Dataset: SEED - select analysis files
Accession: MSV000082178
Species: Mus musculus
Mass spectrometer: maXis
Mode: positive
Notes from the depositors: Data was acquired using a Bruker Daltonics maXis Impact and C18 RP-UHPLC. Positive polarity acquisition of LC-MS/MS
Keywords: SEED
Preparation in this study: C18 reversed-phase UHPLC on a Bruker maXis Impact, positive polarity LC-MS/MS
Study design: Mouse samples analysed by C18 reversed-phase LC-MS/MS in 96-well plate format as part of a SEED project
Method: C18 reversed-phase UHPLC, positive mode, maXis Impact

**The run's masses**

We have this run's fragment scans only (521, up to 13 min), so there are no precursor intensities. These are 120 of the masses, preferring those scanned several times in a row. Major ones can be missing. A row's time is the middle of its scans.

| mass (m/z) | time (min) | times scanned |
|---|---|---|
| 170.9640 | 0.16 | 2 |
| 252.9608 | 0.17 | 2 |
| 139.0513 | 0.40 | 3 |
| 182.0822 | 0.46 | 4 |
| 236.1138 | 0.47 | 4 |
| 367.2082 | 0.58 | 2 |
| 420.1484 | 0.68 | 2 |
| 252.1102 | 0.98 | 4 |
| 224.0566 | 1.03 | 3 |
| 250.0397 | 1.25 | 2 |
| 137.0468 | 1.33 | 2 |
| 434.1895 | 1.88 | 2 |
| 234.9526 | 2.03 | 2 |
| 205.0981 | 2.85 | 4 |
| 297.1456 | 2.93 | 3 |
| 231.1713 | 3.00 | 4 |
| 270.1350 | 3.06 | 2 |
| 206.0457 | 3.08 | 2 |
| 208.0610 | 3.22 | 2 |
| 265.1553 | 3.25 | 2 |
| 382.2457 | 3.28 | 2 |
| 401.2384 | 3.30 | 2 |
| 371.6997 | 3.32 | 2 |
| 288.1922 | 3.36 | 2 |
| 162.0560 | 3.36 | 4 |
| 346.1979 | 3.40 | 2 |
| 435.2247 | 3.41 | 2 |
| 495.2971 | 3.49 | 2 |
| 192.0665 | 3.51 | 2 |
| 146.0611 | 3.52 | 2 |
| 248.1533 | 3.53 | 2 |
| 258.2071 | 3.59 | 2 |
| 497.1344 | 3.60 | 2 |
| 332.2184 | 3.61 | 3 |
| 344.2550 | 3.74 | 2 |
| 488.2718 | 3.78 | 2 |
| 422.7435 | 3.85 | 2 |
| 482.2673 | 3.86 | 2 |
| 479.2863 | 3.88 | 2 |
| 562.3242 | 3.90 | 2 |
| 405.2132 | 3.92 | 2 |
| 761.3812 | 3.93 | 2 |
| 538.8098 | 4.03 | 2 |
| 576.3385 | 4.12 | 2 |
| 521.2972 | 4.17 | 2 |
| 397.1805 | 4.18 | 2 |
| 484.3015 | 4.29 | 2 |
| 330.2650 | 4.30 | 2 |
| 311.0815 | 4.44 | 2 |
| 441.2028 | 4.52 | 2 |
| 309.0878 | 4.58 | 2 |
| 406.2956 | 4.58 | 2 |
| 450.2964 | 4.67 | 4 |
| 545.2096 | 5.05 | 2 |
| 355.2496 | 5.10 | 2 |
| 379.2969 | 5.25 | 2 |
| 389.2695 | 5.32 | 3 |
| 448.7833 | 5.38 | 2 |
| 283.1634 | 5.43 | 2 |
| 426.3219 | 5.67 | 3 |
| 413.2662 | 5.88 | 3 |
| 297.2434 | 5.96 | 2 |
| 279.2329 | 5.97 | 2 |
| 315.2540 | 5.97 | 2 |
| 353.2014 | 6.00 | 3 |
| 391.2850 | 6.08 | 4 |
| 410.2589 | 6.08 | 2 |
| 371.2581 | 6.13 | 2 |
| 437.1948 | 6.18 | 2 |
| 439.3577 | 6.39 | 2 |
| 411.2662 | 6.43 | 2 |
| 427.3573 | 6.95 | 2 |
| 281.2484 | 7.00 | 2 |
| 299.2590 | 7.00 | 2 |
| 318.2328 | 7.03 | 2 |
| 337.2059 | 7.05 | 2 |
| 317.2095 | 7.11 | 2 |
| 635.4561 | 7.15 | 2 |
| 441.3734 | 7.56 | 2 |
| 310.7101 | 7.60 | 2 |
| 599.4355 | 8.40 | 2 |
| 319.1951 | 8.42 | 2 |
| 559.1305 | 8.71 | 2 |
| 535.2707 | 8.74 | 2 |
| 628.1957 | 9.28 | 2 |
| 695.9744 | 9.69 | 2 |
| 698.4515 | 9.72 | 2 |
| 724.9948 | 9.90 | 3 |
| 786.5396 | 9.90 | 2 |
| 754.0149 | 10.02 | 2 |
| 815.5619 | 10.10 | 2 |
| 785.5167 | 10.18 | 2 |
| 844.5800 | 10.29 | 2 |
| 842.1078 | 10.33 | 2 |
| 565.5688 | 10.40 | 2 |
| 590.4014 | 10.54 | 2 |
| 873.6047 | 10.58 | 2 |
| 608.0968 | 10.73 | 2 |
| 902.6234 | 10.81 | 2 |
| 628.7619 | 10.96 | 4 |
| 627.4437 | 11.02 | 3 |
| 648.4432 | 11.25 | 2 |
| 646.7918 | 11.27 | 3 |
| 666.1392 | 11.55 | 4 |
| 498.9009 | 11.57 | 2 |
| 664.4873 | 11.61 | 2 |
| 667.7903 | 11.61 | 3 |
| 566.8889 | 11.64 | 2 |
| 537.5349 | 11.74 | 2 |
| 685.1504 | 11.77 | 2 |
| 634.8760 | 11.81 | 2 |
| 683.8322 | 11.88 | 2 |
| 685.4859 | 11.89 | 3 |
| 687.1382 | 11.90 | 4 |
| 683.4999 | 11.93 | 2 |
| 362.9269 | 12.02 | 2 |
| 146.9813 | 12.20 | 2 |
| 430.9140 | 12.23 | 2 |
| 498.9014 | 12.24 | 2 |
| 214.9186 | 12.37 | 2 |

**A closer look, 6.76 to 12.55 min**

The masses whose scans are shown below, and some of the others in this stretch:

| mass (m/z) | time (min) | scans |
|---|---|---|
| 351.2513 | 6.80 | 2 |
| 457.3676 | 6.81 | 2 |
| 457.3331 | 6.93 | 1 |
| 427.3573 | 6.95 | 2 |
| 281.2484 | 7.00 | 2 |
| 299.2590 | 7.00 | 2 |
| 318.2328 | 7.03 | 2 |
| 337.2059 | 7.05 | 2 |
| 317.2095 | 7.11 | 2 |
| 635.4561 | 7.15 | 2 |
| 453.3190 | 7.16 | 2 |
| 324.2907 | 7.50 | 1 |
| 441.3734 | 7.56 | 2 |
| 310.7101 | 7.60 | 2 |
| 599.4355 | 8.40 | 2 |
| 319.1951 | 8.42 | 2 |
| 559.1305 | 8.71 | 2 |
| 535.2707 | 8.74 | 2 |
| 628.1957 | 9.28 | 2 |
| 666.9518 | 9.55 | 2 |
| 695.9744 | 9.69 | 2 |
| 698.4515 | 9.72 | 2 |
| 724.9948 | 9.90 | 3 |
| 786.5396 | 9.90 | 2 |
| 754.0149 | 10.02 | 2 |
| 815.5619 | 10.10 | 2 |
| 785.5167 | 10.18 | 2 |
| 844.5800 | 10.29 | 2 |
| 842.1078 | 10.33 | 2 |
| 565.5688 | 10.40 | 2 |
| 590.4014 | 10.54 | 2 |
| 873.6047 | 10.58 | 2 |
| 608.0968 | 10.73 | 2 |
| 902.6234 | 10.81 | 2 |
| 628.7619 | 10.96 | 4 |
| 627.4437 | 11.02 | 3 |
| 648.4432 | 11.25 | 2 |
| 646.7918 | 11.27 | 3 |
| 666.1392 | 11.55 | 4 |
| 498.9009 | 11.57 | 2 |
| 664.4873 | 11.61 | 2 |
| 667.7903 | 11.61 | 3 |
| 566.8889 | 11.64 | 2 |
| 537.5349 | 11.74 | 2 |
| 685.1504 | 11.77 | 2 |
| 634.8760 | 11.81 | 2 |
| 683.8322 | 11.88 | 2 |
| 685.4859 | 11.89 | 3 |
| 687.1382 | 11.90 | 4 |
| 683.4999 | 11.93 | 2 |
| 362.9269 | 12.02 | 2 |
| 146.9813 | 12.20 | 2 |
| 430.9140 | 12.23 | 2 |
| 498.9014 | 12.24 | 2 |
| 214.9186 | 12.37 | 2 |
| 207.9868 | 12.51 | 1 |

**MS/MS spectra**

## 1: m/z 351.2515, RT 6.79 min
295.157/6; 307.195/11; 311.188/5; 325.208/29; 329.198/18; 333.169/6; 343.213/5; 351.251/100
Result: Best ion formula, uncertain: C19H36NaO4+. Another ion of the same compound would help confirm this.

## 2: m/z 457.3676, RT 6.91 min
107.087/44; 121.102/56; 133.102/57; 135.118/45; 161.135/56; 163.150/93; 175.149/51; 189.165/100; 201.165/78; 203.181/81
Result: Likely formula C30H48O3 ([M+H]+, ion C30H49O3+).
Fragment ions:
m/z 107.087 C8H11+
m/z 121.102 C9H13+
m/z 133.102 C10H13+
m/z 135.118 C10H15+
m/z 161.135 C12H17+
m/z 163.150 C12H19+
m/z 175.149 C13H19+
m/z 189.165 C14H21+
m/z 201.165 C15H21+
m/z 203.181 C15H23+

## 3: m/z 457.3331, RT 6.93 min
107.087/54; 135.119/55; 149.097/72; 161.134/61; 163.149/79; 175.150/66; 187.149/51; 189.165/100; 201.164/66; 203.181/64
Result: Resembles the [M+H-H2O]+ spectrum of arjunic acid (CC1(C)CCC2(C(=O)O)CCC3(C)C(=CCC4C5(C)CC(O)C(O)C(C)(C)C5CCC43C)C2C1O, m/z 471.3469); the precursor differs by -CH2. Ion formula C29H45O4+. Treat the relationship as a lead only.
Fragment ions:
m/z 107.087 C8H11+
m/z 135.119 C10H15+
m/z 149.097 C10H13O+
m/z 161.134 C12H17+
m/z 163.149 C12H19+
m/z 175.150 C13H19+
m/z 187.149 C14H19+
m/z 189.165 C14H21+
m/z 201.164 C15H21+
m/z 203.181 C15H23+

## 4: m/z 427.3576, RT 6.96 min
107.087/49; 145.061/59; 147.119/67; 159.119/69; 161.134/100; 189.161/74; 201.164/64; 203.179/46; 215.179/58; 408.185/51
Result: Ion formula C29H47O2+; adduct and structure open. A better scan would help confirm this.

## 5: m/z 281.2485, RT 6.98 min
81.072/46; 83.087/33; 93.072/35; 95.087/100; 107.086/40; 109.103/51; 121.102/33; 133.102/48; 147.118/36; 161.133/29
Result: Ion formula C18H33O2+; adduct and structure open. Class: Fatty Acyls.
Fragment ions:
m/z 81.072 C6H9+
m/z 83.087 C6H11+ (C12H22O2 lost)
m/z 95.087 C7H11+ (C11H22O2 lost)
m/z 107.086 C8H11+ (C10H22O2 lost)
m/z 109.103 C8H13+ (C10H20O2 lost)
m/z 121.102 C9H13+ (C9H20O2 lost)
m/z 133.102 C10H13+
m/z 147.118 C11H15+

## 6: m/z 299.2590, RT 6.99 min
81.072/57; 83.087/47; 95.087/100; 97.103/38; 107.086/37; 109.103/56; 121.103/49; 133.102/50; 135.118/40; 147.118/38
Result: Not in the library, but it fragments like FA 18:2 offset by +18.0106 = +H2O. Ion formula C18H35O3+. Reads as water added: a hydrated form, or a less dehydrated ion of the same compound. Treat the relationship as a lead only.
Fragment ions:
m/z 81.072 C6H9+
m/z 83.087 C6H11+
m/z 95.087 C7H11+
m/z 97.103 C7H13+
m/z 107.086 C8H11+
m/z 109.103 C8H13+ (C10H22O3 lost)
m/z 121.103 C9H13+
m/z 133.102 C10H13+
m/z 135.118 C10H15+
m/z 147.118 C11H15+

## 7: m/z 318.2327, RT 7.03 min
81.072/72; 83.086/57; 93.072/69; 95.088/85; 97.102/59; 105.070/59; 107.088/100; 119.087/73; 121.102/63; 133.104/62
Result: Fragments with one fitting formula: 105.070 C8H9+, 97.102 C7H13+, 93.072 C7H9+, 83.086 C6H11+. No formula scored well. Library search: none.

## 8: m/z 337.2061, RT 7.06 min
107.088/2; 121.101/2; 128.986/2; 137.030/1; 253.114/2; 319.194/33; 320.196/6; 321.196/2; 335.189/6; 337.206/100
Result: Likely formula C19H29ClN2O ([M+H]+, ion C19H30ClN2O+). A better scan would help confirm this.
Candidates for C19H29ClN2O [M+H]+, with the chance of each:
CN1CCN(CC(c2cccc(Cl)c2)C2(O)CCCCC2)CC1 0.37
something else 0.63
Fragment ions:
m/z 121.101 C9H13+
m/z 128.986 C4H2ClN2O+
m/z 253.114 C13H18ClN2O+ (C6H12 lost)
m/z 319.194 C19H28ClN2+ (H2O lost)
m/z 337.206 C19H30ClN2O+ precursor

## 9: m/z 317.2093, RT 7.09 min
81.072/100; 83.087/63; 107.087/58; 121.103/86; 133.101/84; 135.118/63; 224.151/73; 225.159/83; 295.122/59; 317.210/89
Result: Best ion formula, uncertain: C18H30NaO3+. A better scan would help confirm this.
Fragment ions:
m/z 83.087 C6H11+
m/z 107.087 C8H11+
m/z 121.103 C9H13+ (C9H17NaO3 lost)
m/z 133.101 C10H13+ (C8H17NaO3 lost)
m/z 135.118 C10H15+ (C8H15NaO3 lost)
m/z 317.210 C18H30NaO3+ precursor

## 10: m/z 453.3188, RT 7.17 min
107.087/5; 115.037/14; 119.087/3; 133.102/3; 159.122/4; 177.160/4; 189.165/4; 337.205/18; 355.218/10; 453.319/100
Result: Ion formula C24H46NaO6+; adduct and structure open. A better scan would help confirm this.

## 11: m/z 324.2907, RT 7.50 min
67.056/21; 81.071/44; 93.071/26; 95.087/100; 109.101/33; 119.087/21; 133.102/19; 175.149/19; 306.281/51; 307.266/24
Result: Likely formula C20H37NO2 ([M+H]+, ion C20H38NO2+).
Fragment ions:
m/z 81.071 C6H9+
m/z 93.071 C7H9+
m/z 95.087 C7H11+
m/z 109.101 C8H13+
m/z 119.087 C9H11+
m/z 133.102 C10H13+
m/z 175.149 C13H19+
m/z 306.281 C20H36NO+ (H2O lost)
m/z 307.266 C20H35O2+ (NH3 lost)

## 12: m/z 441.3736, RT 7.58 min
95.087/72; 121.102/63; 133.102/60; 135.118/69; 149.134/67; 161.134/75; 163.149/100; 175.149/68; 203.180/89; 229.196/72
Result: C30H48O2, seen as [M+H]+. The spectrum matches Soyaspongenol C, CC1(C)C=CC2(C)CCC3(C)C(=CCC4C5(C)CCC(O)C(C)(CO)C5CCC43C)C2C1 (MSI level 2).
Fragment ions:
m/z 95.087 C7H11+
m/z 121.102 C9H13+
m/z 133.102 C10H13+
m/z 135.118 C10H15+
m/z 149.134 C11H17+
m/z 161.134 C12H17+
m/z 163.149 C12H19+
m/z 175.149 C13H19+
m/z 203.180 C15H23+
m/z 229.196 C17H25+

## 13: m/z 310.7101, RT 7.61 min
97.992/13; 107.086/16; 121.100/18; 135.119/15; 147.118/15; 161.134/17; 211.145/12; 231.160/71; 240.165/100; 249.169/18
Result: Fragments with one fitting formula: 107.086 C8H11+. No formula scored well. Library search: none.

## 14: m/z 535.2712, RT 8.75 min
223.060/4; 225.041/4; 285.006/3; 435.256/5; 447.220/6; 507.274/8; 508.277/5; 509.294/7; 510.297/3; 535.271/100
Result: Likely siloxane background ion. A better scan would help confirm this.

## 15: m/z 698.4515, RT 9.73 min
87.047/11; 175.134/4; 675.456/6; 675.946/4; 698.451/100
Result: Likely siloxane background ion. A better scan would help confirm this.

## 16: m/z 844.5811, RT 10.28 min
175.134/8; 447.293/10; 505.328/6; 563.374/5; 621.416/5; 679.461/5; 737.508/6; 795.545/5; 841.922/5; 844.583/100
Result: No formula scored well. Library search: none.

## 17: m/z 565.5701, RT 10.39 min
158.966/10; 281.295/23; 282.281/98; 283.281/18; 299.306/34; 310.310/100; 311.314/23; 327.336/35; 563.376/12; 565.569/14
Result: Ion formula C36H73N2O2+; adduct and structure open. A better scan would help confirm this.

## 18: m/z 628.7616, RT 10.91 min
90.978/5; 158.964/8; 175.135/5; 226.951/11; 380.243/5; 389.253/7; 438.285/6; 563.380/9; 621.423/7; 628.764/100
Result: Likely inorganic or metal-containing ion. A better scan would help confirm this.

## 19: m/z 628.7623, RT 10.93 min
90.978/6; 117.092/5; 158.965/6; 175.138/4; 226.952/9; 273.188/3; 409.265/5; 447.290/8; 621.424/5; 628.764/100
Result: Likely inorganic or metal-containing ion. A better scan would help confirm this.

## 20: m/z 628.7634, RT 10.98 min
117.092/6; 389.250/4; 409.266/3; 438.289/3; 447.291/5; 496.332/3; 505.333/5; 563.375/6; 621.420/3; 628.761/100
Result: Likely inorganic or metal-containing ion. A better scan would help confirm this.

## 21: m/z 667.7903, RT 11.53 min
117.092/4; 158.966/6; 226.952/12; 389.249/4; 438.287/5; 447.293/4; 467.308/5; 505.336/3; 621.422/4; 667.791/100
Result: Likely inorganic or metal-containing ion. A better scan would help confirm this.

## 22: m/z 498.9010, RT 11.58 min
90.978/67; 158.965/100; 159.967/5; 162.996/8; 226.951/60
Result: Likely salt cluster ion.

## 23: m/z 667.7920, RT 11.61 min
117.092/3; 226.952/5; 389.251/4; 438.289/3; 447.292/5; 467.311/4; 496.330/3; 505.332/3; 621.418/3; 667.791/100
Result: Likely inorganic or metal-containing ion. A better scan would help confirm this.

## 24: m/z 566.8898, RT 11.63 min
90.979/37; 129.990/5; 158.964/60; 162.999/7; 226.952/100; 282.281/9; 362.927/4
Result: Likely salt cluster ion.

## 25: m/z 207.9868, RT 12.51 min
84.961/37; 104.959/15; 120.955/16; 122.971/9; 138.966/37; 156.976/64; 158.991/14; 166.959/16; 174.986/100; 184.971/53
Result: Likely inorganic or metal-containing ion.

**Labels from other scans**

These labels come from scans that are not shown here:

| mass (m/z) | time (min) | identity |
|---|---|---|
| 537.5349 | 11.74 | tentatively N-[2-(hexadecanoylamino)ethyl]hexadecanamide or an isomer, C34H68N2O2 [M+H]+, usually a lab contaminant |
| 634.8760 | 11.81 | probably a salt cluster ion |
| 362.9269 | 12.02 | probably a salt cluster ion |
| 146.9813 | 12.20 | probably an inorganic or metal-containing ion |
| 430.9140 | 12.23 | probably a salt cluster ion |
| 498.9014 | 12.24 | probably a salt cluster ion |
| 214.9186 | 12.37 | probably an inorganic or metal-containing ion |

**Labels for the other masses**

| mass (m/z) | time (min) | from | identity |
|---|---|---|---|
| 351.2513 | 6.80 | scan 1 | tentatively C19H36NaO4+ |
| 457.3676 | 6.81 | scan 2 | probably C30H48O3 [M+H]+ |
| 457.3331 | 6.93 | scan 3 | C29H45O4+ |
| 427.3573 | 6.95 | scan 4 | probably C29H47O2+ |
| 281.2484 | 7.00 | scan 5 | C18H33O2+ |
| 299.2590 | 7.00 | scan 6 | C18H35O3+ |
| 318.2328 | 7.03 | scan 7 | unassigned |
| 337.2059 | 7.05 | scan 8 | probably C19H29ClN2O [M+H]+ |
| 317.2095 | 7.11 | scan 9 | tentatively C18H30NaO3+ |
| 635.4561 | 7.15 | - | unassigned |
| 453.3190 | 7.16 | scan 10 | probably C24H46NaO6+ |
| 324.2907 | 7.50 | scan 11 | probably C20H37NO2 [M+H]+ |
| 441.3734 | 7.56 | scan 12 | putatively Soyaspongenol C, C30H48O2 [M+H]+ |
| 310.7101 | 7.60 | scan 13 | unassigned |
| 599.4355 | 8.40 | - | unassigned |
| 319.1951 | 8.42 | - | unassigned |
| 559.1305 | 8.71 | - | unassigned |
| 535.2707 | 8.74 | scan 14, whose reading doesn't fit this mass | unassigned |
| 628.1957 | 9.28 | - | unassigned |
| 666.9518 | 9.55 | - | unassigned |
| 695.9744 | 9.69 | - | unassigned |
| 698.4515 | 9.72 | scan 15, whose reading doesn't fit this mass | unassigned |
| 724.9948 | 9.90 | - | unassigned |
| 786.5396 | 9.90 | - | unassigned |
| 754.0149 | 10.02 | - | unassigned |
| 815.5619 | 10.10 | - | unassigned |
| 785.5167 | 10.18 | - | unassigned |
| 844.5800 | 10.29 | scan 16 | unassigned |
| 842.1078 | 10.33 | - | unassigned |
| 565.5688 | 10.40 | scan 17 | probably C36H73N2O2+ |
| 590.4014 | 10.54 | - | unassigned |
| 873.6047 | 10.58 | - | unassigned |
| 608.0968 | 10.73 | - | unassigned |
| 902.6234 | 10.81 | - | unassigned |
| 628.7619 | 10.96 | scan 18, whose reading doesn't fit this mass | unassigned |
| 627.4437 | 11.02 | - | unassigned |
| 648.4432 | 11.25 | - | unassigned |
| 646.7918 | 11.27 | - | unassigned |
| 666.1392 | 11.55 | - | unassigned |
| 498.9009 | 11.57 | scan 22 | probably a salt cluster ion |
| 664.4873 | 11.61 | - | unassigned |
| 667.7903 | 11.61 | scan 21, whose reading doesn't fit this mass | unassigned |
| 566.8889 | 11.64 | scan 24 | probably a salt cluster ion |
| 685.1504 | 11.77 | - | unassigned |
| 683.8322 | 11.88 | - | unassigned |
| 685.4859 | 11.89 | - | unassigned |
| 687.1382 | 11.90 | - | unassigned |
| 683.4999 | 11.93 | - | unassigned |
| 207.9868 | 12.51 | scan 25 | probably an inorganic or metal-containing ion |